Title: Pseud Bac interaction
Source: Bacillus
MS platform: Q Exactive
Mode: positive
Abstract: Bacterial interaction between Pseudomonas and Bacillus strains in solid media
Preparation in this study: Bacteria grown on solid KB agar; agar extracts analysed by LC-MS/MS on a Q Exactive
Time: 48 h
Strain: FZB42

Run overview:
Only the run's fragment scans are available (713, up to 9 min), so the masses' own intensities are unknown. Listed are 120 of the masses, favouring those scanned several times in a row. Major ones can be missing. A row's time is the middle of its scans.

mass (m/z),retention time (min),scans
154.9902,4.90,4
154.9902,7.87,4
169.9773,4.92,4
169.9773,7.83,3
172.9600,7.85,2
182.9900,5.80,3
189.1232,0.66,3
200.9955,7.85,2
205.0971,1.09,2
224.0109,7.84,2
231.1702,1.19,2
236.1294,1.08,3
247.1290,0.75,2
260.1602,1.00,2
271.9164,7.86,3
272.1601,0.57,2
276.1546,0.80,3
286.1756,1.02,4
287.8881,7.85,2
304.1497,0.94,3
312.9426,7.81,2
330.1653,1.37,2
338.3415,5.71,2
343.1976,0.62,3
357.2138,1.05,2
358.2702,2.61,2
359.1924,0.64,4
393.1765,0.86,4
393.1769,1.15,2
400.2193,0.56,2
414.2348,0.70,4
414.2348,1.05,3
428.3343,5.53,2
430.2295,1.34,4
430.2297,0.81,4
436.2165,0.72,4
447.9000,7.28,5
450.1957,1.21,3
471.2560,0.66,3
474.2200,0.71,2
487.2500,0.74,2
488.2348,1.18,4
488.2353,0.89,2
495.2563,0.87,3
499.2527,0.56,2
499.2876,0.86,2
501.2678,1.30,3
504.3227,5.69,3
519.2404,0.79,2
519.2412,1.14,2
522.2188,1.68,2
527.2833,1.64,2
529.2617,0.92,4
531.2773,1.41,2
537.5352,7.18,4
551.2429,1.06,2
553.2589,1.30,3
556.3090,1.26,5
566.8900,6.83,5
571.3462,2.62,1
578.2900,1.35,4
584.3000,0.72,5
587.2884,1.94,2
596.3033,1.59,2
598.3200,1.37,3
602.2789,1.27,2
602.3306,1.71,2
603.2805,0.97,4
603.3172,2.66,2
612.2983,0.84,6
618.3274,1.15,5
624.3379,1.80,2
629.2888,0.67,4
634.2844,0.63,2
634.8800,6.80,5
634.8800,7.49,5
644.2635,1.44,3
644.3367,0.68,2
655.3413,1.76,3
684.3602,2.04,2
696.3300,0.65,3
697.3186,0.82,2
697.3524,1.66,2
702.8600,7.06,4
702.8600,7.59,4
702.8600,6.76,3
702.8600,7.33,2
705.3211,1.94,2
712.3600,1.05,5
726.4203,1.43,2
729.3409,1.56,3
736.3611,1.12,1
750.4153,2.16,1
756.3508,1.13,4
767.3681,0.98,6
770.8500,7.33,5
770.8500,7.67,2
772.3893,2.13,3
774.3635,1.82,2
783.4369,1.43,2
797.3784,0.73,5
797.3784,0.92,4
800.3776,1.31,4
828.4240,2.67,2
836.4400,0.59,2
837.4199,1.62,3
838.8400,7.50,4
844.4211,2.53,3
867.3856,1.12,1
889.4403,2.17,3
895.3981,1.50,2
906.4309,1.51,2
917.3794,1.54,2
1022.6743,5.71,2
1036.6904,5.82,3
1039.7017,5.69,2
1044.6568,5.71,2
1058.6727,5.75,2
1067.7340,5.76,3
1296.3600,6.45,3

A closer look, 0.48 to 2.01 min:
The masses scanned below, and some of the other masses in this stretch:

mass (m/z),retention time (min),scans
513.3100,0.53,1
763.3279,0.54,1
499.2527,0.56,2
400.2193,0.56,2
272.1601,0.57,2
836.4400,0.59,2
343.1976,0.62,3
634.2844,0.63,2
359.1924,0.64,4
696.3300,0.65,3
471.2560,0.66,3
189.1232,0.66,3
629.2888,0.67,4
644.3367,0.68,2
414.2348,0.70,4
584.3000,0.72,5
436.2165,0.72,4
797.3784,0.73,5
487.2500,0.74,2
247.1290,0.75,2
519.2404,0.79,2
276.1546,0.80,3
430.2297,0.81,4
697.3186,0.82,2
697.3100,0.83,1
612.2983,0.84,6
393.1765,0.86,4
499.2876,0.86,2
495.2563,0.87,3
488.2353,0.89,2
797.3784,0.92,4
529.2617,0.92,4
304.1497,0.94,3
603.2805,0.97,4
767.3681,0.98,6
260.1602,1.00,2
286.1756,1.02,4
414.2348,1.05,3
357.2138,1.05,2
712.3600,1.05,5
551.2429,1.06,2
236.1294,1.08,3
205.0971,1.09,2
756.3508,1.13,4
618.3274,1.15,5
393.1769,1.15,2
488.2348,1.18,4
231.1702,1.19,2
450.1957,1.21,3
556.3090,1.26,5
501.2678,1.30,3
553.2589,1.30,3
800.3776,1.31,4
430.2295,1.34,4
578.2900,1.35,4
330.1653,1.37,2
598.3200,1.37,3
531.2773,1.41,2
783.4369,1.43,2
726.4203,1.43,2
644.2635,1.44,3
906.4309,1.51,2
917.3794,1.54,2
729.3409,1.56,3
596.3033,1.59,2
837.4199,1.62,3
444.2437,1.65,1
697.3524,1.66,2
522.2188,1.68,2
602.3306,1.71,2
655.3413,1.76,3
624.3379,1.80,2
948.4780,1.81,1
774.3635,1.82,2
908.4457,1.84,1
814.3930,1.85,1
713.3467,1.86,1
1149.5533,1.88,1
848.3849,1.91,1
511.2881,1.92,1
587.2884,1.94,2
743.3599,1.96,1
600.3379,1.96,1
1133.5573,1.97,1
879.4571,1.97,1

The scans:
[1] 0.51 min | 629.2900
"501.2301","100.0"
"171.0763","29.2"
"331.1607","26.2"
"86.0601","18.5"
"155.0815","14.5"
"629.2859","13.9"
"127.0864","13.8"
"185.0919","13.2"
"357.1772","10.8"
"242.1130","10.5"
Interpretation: Likely formula C25H40N8O11 ([M+H]+, ion C25H41N8O11+). A better scan would help confirm this.
Peaks: 86.0601 C4H8NO+ | 127.0864 C6H11N2O+ | 155.0815 C7H11N2O2+ | 171.0763 C7H11N2O3+ | 185.0919 C8H13N2O3+ | 242.1130 C10H16N3O4+ | 501.2301 C20H33N6O9+ | 629.2859 C25H41N8O11+ precursor
Chance of each structure for C25H40N8O11 [M+H]+: CC(C)C(NC(=O)C1CCCN1C(=O)CNC(=O)C(CCC(N)=O)NC(=O)C(CC(=O)O)NC(=O)CN)C(=O)NCC(=O)O (in silico) (12%) | none of these (88%)

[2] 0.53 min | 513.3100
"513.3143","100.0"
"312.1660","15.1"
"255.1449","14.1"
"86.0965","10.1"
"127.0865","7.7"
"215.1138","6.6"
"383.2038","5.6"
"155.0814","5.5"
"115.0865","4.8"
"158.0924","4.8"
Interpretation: Tentative formulas, best first: C25H45N4O5S+ 0.78. If C25H45N4O5S+: assigned product ions: 255.1449 C11H19N4O3+, 215.1138 C8H15N4O3+, 158.0924 C6H12N3O2+, 155.0814 C7H11N2O2+, 127.0865 C6H11N2O+, 115.0865 C5H11N2O+, 86.0965 C5H12N+. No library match.

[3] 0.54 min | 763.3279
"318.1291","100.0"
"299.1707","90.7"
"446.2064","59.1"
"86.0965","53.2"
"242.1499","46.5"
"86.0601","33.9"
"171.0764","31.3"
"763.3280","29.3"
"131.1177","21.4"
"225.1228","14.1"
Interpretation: Low-mass fragments fit 171.0764 C7H11N2O3+, 131.1177 C6H15N2O+, 86.0965 C5H12N+, 86.0601 C4H8NO+. No confident formula. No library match.

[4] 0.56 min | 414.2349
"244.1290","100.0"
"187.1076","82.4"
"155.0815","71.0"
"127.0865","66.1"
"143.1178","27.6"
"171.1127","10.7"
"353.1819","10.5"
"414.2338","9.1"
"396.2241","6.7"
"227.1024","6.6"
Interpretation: [M+H]+ of C18H31N5O6; probably CC(N)C(=O)NC(C(=O)NCC(=O)N1CCCC1C(=O)NC(C)C(=O)O)C(C)C or a near isomer. Likely class: Polypeptides.
Peaks: 127.0865 C6H11N2O+ | 143.1178 C7H15N2O+ | 155.0815 C7H11N2O2+ | 171.1127 C8H15N2O2+ | 187.1076 C8H15N2O3+ | 227.1024 C10H15N2O4+ | 244.1290 C10H18N3O4+ | 353.1819 C16H25N4O5+ loss of C2H7NO | 396.2241 C18H30N5O5+ loss of H2O | 414.2338 C18H32N5O6+ precursor

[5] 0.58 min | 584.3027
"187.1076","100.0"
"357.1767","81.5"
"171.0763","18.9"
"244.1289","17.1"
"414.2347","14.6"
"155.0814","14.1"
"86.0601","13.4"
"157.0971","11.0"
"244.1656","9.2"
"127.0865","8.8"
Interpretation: Low-mass fragments fit 171.0763 C7H11N2O3+, 157.0971 C7H13N2O2+, 155.0814 C7H11N2O2+, 127.0865 C6H11N2O+, 86.0601 C4H8NO+. Tentative formulas, best first: C24H46N3O13+ 0.15. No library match.

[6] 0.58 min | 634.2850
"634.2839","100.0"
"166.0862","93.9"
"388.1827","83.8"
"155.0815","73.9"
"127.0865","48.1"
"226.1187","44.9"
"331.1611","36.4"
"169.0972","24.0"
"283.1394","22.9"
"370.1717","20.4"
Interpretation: Low-mass fragments fit 169.0972 C8H13N2O2+, 155.0815 C7H11N2O2+, 127.0865 C6H11N2O+. No confident formula. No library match.

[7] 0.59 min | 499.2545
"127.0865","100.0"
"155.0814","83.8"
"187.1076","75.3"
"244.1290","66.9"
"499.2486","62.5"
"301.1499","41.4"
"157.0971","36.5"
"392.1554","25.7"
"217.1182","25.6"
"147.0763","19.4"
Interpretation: Low-mass fragments fit 157.0971 C7H13N2O2+, 155.0814 C7H11N2O2+, 147.0763 C5H11N2O3+, 127.0865 C6H11N2O+. No confident formula. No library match.

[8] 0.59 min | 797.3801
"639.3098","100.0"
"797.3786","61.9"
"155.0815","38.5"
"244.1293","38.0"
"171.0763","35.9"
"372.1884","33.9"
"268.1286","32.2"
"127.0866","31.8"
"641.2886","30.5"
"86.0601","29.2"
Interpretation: Likely formula C33H52N10O13 ([M+H]+, ion C33H53N10O13+).
Peaks: 86.0601 C4H8NO+ | 127.0866 C6H11N2O+ | 155.0815 C7H11N2O2+ | 171.0763 C7H11N2O3+ | 244.1293 C10H18N3O4+ | 268.1286 C12H18N3O4+ | 639.3098 C27H43N8O10+ | 641.2886 C26H41N8O11+ | 797.3786 C33H53N10O13+ precursor

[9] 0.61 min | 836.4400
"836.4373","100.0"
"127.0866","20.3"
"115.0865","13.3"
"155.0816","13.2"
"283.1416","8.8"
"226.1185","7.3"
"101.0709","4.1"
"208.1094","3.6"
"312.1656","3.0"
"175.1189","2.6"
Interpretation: Tentatively CC(NC(=O)C1CCCN1C(=O)CN)C(=O)NCC(=O)N1CCCC1C(=O)NC(CCC(N)=O)C(=O)NCC(=O)N1CCCC1C(=O)NC(CCCN=C(N)N)C(=O)O or a related isomer (C35H57N13O11, [M+H]+). Likely class: Polypeptides.
Peaks: 101.0709 C4H9N2O+ | 115.0865 C5H11N2O+ | 127.0866 C6H11N2O+ | 155.0816 C7H11N2O2+ | 175.1189 C6H15N4O2+ | 208.1094 C12H16O3+• | 226.1185 C10H16N3O3+ | 283.1416 C13H15N8+ | 312.1656 C12H26NO8+ | 836.4373 C35H58N13O11+ precursor
Chance of each structure for C35H57N13O11 [M+H]+: CC(NC(=O)C1CCCN1C(=O)CN)C(=O)NCC(=O)N1CCCC1C(=O)NC(CCC(N)=O)C(=O)NCC(=O)N1CCCC1C(=O)NC(CCCN=C(N)N)C(=O)O (41%) | none of these (59%)

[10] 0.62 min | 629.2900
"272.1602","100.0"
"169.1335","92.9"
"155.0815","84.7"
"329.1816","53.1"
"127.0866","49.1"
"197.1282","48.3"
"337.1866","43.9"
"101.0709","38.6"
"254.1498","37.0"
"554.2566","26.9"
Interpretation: Likely formula C25H40N8O11 ([M+H]+, ion C25H41N8O11+).
Peaks: 101.0709 C4H9N2O+ | 127.0866 C6H11N2O+ | 155.0815 C7H11N2O2+ | 169.1335 C9H17N2O+ | 197.1282 C10H17N2O2+ | 254.1498 C12H20N3O3+ | 272.1602 C12H22N3O4+ | 554.2566 C23H36N7O9+ loss of C2H5NO2
Chance of each structure for C25H40N8O11 [M+H]+: CC(C)C(NC(=O)C1CCCN1C(=O)CNC(=O)C(CCC(N)=O)NC(=O)C(CC(=O)O)NC(=O)CN)C(=O)NCC(=O)O (in silico) (17%) | none of these (83%)

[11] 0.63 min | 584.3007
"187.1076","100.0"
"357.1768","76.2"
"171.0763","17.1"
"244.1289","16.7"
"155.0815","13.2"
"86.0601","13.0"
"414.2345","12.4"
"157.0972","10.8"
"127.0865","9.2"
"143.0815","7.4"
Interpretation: Low-mass fragments fit 171.0763 C7H11N2O3+, 157.0972 C7H13N2O2+, 155.0815 C7H11N2O2+, 143.0815 C6H11N2O2+, 127.0865 C6H11N2O+, 86.0601 C4H8NO+. No confident formula. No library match.

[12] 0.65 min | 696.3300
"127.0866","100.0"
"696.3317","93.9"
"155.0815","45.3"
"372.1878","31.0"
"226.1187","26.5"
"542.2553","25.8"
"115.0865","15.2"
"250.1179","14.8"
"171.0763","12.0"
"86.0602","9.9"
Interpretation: Likely formula C29H45N9O11 ([M+H]+, ion C29H46N9O11+).
Peaks: 86.0602 C4H8NO+ | 115.0865 C5H11N2O+ | 127.0866 C6H11N2O+ | 155.0815 C7H11N2O2+ | 171.0763 C7H11N2O3+ | 226.1187 C10H16N3O3+ | 250.1179 C12H16N3O3+ | 542.2553 C22H36N7O9+ | 696.3317 C29H46N9O11+ precursor
Chance of each structure for C29H45N9O11 [M+H]+: CC(NC(=O)CNC(=O)C(CCC(N)=O)NC(=O)C1CCCN1C(=O)CNC(=O)C1CC(O)CN1C(=O)C1CCCN1C(=O)CN)C(=O)O (in silico) (21%) | none of these (79%)

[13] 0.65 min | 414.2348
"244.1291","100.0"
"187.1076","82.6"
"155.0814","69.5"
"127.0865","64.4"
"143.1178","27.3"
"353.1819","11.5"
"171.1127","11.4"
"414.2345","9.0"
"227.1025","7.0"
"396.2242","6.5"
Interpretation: [M+H]+ of C18H31N5O6; probably CC(N)C(=O)NC(C(=O)NCC(=O)N1CCCC1C(=O)NC(C)C(=O)O)C(C)C or a near isomer. Likely class: Polypeptides.
Peaks: 127.0865 C6H11N2O+ | 143.1178 C7H15N2O+ | 155.0814 C7H11N2O2+ | 171.1127 C8H15N2O2+ | 187.1076 C8H15N2O3+ | 227.1025 C10H15N2O4+ | 244.1291 C10H18N3O4+ | 353.1819 C16H25N4O5+ loss of C2H7NO | 396.2242 C18H30N5O5+ loss of H2O | 414.2345 C18H32N5O6+ precursor

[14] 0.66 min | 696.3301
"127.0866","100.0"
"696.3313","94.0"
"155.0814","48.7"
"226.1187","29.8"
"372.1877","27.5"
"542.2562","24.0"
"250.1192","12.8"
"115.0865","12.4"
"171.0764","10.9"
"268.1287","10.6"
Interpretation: Likely formula C29H45N9O11 ([M+H]+, ion C29H46N9O11+).
Peaks: 115.0865 C5H11N2O+ | 127.0866 C6H11N2O+ | 155.0814 C7H11N2O2+ | 171.0764 C7H11N2O3+ | 226.1187 C10H16N3O3+ | 250.1192 C12H16N3O3+ | 268.1287 C12H18N3O4+ | 542.2562 C22H36N7O9+ | 696.3313 C29H46N9O11+ precursor
Chance of each structure for C29H45N9O11 [M+H]+: CC(NC(=O)CNC(=O)C(CCC(N)=O)NC(=O)C1CCCN1C(=O)CNC(=O)C1CC(O)CN1C(=O)C1CCCN1C(=O)CN)C(=O)O (in silico) (21%) | none of these (79%)

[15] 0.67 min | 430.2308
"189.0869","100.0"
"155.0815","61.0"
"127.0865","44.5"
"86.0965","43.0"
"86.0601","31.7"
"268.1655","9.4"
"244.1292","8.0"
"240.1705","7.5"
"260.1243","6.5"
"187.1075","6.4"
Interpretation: Likely formula C18H31N5O7 ([M+H]+, ion C18H32N5O7+). Likely class: Polypeptides.
Peaks: 86.0601 C4H8NO+ | 86.0965 C5H12N+ | 127.0865 C6H11N2O+ | 155.0815 C7H11N2O2+ | 187.1075 C8H15N2O3+ | 189.0869 C7H13N2O4+ | 240.1705 C12H22N3O2+ | 244.1292 C10H18N3O4+ | 260.1243 C10H18N3O5+ | 268.1655 C13H22N3O3+
Chance of each structure for C18H31N5O7 [M+H]+: CC(C)CC(NC(=O)C1CCCN1C(=O)CN)C(=O)NCC(=O)NC(CO)C(=O)O (7%) | CCC(C)C(NC(=O)C1CCCN1C(=O)CN)C(=O)NCC(=O)NC(CO)C(=O)O (4%) | none of these (89%)

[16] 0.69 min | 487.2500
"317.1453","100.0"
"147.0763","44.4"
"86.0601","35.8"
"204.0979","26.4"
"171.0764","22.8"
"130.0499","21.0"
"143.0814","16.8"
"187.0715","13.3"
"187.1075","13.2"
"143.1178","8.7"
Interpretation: Ion formula probably C20H35N6O8+. A better scan would help confirm this.
Peaks: 86.0601 C4H8NO+ | 130.0499 C5H8NO3+ | 143.0814 C6H11N2O2+ | 143.1178 C7H15N2O+ | 147.0763 C5H11N2O3+ | 171.0764 C7H11N2O3+ | 187.0715 C7H11N2O4+ | 187.1075 C8H15N2O3+ | 204.0979 C7H14N3O4+ | 317.1453 C12H21N4O6+

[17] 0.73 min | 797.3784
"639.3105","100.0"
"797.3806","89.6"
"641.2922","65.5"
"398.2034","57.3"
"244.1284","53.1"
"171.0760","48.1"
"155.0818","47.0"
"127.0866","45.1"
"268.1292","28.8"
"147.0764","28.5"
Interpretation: Likely formula C33H52N10O13 ([M+H]+, ion C33H53N10O13+).
Peaks: 127.0866 C6H11N2O+ | 147.0764 C5H11N2O3+ | 155.0818 C7H11N2O2+ | 171.0760 C7H11N2O3+ | 244.1284 C10H18N3O4+ | 268.1292 C12H18N3O4+ | 797.3806 C33H53N10O13+ precursor

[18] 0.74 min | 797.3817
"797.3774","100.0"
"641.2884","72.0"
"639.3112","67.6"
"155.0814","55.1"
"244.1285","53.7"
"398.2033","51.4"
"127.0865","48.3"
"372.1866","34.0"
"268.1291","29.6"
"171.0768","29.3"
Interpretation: Likely formula C33H52N10O13 ([M+H]+, ion C33H53N10O13+).
Peaks: 127.0865 C6H11N2O+ | 155.0814 C7H11N2O2+ | 171.0768 C7H11N2O3+ | 244.1285 C10H18N3O4+ | 268.1291 C12H18N3O4+ | 641.2884 C26H41N8O11+ | 797.3774 C33H53N10O13+ precursor

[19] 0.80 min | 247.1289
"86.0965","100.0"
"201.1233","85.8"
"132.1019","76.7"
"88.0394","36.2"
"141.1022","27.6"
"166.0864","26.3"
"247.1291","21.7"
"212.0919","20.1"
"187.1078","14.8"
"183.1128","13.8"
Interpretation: Likely formula C10H18N2O5 ([M+H]+, ion C10H19N2O5+). Likely class: Carboxylic acids and derivatives.
Peaks: 86.0965 C5H12N+ | 88.0394 C3H6NO2+ | 132.1019 C6H14NO2+ | 141.1022 C7H13N2O+ | 166.0864 C9H12NO2+ | 183.1128 C9H15N2O2+ loss of CH2O2 + H2O | 187.1078 C8H15N2O3+ loss of C2H4O2 | 201.1233 C9H17N2O3+ loss of CH2O2 | 212.0919 C10H14NO4+ loss of H2O + NH3 | 247.1291 C10H19N2O5+ precursor

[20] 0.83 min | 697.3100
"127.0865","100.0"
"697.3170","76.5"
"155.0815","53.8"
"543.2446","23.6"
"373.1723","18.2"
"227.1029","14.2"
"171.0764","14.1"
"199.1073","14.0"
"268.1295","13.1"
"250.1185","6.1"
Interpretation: Low-mass fragments fit 171.0764 C7H11N2O3+, 155.0815 C7H11N2O2+, 127.0865 C6H11N2O+. No confident formula. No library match.

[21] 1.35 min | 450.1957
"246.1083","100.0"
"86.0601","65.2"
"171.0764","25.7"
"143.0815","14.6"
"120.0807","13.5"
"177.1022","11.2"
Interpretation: Low-mass fragments fit 171.0764 C7H11N2O3+, 143.0815 C6H11N2O2+, 120.0807 C8H10N+, 86.0601 C4H8NO+. No confident formula. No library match.

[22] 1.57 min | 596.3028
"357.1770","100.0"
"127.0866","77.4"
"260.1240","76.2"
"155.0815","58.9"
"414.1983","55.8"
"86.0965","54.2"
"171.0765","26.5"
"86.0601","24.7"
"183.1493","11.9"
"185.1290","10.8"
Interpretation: Ion formula probably C26H42N7O9+. A better scan would help confirm this.
Peaks: 86.0601 C4H8NO+ | 86.0965 C5H12N+ | 127.0866 C6H11N2O+ | 155.0815 C7H11N2O2+ | 171.0765 C7H11N2O3+ | 183.1493 C10H19N2O+ | 185.1290 C9H17N2O2+ | 260.1240 C10H18N3O5+ | 357.1770 C15H25N4O6+ | 414.1983 C17H28N5O7+

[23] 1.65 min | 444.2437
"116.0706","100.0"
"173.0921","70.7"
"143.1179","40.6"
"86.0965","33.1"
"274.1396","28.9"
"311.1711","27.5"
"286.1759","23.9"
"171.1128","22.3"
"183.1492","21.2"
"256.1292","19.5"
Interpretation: Low-mass fragments fit 173.0921 C7H13N2O3+, 171.1128 C8H15N2O2+, 143.1179 C7H15N2O+, 116.0706 C5H10NO2+, 86.0965 C5H12N+. No confident formula. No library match.

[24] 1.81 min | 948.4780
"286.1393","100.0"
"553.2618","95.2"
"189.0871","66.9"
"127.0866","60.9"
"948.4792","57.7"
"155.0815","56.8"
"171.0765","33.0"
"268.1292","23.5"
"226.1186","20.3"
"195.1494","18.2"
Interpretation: Low-mass fragments fit 171.0765 C7H11N2O3+, 155.0815 C7H11N2O2+, 127.0866 C6H11N2O+. No confident formula. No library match.

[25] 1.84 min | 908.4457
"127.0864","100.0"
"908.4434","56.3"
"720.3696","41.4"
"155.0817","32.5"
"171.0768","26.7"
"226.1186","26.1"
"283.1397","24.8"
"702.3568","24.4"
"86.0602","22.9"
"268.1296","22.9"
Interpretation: Low-mass fragments fit 171.0768 C7H11N2O3+, 155.0817 C7H11N2O2+, 127.0864 C6H11N2O+, 86.0602 C4H8NO+. No confident formula. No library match.

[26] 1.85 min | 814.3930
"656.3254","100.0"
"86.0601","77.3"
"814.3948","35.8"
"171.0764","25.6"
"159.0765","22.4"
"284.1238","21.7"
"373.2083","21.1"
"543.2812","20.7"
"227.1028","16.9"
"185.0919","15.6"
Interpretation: Low-mass fragments fit 171.0764 C7H11N2O3+, 159.0765 C6H11N2O3+, 86.0601 C4H8NO+. No confident formula. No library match.

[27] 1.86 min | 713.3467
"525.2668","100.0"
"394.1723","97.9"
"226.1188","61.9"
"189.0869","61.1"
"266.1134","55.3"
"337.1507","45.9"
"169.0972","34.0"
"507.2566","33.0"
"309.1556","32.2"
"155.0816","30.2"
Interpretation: Likely formula C30H48N8O12 ([M+H]+, ion C30H49N8O12+). A better scan would help confirm this.
Peaks: 155.0816 C7H11N2O2+ | 169.0972 C8H13N2O2+ | 189.0869 C7H13N2O4+ | 226.1188 C10H16N3O3+ | 266.1134 C12H16N3O4+

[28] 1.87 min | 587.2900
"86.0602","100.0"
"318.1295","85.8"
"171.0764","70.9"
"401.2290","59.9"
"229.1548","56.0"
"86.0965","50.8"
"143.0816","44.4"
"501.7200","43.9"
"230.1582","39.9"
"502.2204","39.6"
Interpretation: Likely formula C30H42N4O6S ([M+H]+, ion C30H43N4O6S+).
Peaks: 86.0602 C4H8NO+ | 86.0965 C5H12N+ | 143.0816 C6H11N2O2+ | 171.0764 C7H11N2O3+ | 229.1548 C11H21N2O3+ | 230.1582 C12H24NOS+ | 318.1295 C18H22O3S+• | 401.2290 C28H33S+
Chance of each structure for C30H42N4O6S [M+H]+: Cc1ncsc1-c1ccc(CNC(=O)C2CC(O)CN2C(=O)C(NC(=O)CCCCCCC(=O)O)C(C)(C)C)cc1 (29%) | CCOC(=O)CCCCC(=O)NC(C(=O)N1CC(O)CC1C(=O)NCc1ccc(-c2scnc2C)cc1)C(C)(C)C (4%) | COC(=O)CCCCCC(=O)NC(C(=O)N1CC(O)CC1C(=O)NCc1ccc(-c2scnc2C)cc1)C(C)(C)C (4%) | none of these (63%)

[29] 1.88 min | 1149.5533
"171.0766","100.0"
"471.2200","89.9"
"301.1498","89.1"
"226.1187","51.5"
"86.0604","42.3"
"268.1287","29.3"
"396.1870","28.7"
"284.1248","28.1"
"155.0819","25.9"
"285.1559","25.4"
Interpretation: Low-mass fragments fit 171.0766 C7H11N2O3+, 155.0819 C7H11N2O2+, 86.0604 C4H8NO+. No confident formula. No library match.

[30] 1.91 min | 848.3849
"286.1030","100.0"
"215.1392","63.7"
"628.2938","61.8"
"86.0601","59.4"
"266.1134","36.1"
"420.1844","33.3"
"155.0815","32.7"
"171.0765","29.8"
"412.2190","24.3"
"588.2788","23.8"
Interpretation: Low-mass fragments fit 171.0765 C7H11N2O3+, 155.0815 C7H11N2O2+, 86.0601 C4H8NO+. No confident formula. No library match.

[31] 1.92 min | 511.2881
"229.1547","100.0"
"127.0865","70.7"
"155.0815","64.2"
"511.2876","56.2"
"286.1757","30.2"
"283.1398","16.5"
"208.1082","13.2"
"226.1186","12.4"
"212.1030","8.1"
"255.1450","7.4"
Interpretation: Likely formula C23H38N6O7 ([M+H]+, ion C23H39N6O7+).
Peaks: 127.0865 C6H11N2O+ | 155.0815 C7H11N2O2+ | 208.1082 C10H14N3O2+ | 212.1030 C9H14N3O3+ | 226.1186 C10H16N3O3+ | 229.1547 C11H21N2O3+ | 255.1450 C11H19N4O3+ | 283.1398 C12H19N4O4+ | 286.1757 C13H24N3O4+ | 511.2876 C23H39N6O7+ precursor

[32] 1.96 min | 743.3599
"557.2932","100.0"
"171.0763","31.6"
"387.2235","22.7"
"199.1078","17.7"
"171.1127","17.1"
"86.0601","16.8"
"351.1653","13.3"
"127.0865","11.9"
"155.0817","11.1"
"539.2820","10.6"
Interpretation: Likely formula C31H50N8O13 ([M+H]+, ion C31H51N8O13+).
Peaks: 86.0601 C4H8NO+ | 127.0865 C6H11N2O+ | 155.0817 C7H11N2O2+ | 171.0763 C7H11N2O3+ | 171.1127 C8H15N2O2+ | 199.1078 C9H15N2O3+

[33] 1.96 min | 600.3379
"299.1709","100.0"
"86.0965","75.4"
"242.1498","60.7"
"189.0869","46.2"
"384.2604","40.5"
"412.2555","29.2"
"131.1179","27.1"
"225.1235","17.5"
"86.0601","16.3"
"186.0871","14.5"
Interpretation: Ion formula probably C26H46N7O9+. A better scan would help confirm this.
Peaks: 86.0601 C4H8NO+ | 86.0965 C5H12N+ | 131.1179 C6H15N2O+ | 186.0871 C7H12N3O3+ | 189.0869 C7H13N2O4+ | 225.1235 C11H17N2O3+ | 242.1498 C11H20N3O3+

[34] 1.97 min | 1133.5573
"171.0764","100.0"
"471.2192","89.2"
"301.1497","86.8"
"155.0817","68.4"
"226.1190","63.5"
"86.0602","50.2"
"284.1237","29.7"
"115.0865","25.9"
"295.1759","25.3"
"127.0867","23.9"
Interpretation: Ion formula probably C49H77N14O17+.
Peaks: 86.0602 C4H8NO+ | 115.0865 C5H11N2O+ | 127.0867 C6H11N2O+ | 155.0817 C7H11N2O2+ | 171.0764 C7H11N2O3+ | 226.1190 C10H16N3O3+ | 284.1237 C12H18N3O5+

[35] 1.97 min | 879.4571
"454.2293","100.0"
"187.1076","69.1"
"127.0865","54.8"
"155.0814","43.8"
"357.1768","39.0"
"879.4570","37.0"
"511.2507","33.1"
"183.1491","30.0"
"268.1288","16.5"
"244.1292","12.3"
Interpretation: Ion formula probably C39H63N10O13+.
Peaks: 127.0865 C6H11N2O+ | 155.0814 C7H11N2O2+ | 183.1491 C10H19N2O+ | 187.1076 C8H15N2O3+ | 244.1292 C10H18N3O4+ | 268.1288 C12H18N3O4+ | 879.4570 C39H63N10O13+ precursor

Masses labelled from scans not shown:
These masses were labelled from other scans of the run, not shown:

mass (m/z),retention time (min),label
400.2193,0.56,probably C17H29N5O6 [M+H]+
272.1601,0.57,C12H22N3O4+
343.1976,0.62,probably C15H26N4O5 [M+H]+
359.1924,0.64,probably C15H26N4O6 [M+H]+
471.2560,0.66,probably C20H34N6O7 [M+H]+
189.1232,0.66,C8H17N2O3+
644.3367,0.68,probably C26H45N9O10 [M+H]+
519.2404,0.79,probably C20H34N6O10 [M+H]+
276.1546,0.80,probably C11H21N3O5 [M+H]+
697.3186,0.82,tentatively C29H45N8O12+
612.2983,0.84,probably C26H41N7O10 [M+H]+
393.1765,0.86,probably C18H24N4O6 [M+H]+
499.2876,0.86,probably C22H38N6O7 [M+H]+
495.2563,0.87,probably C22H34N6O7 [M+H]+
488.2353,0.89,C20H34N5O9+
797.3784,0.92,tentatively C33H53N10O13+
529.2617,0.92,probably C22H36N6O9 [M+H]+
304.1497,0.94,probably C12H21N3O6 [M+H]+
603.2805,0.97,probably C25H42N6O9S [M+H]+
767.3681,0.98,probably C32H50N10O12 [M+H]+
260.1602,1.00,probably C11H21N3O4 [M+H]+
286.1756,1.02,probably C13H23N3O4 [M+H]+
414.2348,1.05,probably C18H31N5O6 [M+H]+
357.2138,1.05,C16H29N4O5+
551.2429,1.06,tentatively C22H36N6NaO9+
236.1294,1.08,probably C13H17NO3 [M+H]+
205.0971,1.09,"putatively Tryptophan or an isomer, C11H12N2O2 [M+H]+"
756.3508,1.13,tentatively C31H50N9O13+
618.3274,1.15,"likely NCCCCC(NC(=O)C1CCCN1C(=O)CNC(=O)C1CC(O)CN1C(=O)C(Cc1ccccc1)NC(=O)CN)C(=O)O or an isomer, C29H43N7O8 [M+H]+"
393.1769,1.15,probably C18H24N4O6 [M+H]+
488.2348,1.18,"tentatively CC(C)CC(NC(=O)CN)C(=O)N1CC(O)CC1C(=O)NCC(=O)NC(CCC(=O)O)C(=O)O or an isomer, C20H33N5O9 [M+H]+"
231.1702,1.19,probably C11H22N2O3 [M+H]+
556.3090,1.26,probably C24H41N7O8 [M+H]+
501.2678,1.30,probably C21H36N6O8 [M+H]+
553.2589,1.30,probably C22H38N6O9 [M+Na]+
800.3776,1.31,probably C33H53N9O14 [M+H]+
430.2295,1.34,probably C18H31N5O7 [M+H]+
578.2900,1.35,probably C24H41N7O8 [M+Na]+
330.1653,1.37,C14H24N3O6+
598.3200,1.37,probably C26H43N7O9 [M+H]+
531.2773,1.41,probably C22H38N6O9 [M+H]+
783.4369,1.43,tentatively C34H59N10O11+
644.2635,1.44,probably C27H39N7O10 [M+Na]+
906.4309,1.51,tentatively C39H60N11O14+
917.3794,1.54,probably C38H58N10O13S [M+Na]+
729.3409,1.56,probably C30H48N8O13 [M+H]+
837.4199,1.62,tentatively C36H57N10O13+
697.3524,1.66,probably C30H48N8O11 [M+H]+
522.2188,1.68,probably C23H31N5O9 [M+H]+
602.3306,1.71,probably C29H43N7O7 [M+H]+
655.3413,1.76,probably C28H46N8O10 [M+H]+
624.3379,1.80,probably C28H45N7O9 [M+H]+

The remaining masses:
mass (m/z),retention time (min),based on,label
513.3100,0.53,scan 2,unknown
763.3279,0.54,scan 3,unknown
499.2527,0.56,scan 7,unknown
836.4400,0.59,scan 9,"tentatively CC(NC(=O)C1CCCN1C(=O)CN)C(=O)NCC(=O)N1CCCC1C(=O)NC(CCC(N)=O)C(=O)NCC(=O)N1CCCC1C(=O)NC(CCCN=C(N)N)C(=O)O or an isomer, C35H57N13O11 [M+H]+"
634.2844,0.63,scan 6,unknown
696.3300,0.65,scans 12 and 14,probably C29H45N9O11 [M+H]+
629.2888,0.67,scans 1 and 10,probably C25H40N8O11 [M+H]+
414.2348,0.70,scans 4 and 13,"likely CC(N)C(=O)NC(C(=O)NCC(=O)N1CCCC1C(=O)NC(C)C(=O)O)C(C)C or an isomer, C18H31N5O6 [M+H]+"
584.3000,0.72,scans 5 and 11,unknown
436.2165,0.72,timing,probably [M+Na]+ of the molecule that gives 414.2348 (C18H31N5O6)
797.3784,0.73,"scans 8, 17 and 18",probably C33H52N10O13 [M+H]+
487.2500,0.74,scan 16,tentatively C20H35N6O8+
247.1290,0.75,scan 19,probably C10H18N2O5 [M+H]+
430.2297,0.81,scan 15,probably C18H31N5O7 [M+H]+
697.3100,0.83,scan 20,unknown
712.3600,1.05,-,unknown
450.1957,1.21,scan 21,unknown
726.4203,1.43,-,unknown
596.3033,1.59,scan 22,tentatively C26H42N7O9+
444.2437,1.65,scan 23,unknown
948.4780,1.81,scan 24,unknown
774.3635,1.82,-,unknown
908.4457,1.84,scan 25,unknown
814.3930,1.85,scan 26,unknown
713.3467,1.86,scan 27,probably C30H48N8O12 [M+H]+
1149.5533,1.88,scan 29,unknown
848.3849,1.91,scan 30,unknown
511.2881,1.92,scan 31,probably C23H38N6O7 [M+H]+
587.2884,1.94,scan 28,probably C30H42N4O6S [M+H]+
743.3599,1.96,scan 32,probably C31H50N8O13 [M+H]+
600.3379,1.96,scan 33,tentatively C26H46N7O9+
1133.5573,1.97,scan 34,tentatively C49H77N14O17+
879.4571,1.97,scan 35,tentatively C39H63N10O13+

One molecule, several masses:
- At 0.70 min, 2 masses probably come from one molecule, likely CC(N)C(=O)NC(C(=O)NCC(=O)N1CCCC1C(=O)NC(C)C(=O)O)C(C)C or an isomer (C18H31N5O6): 414.2348 [M+H]+ and 436.2165 [M+Na]+.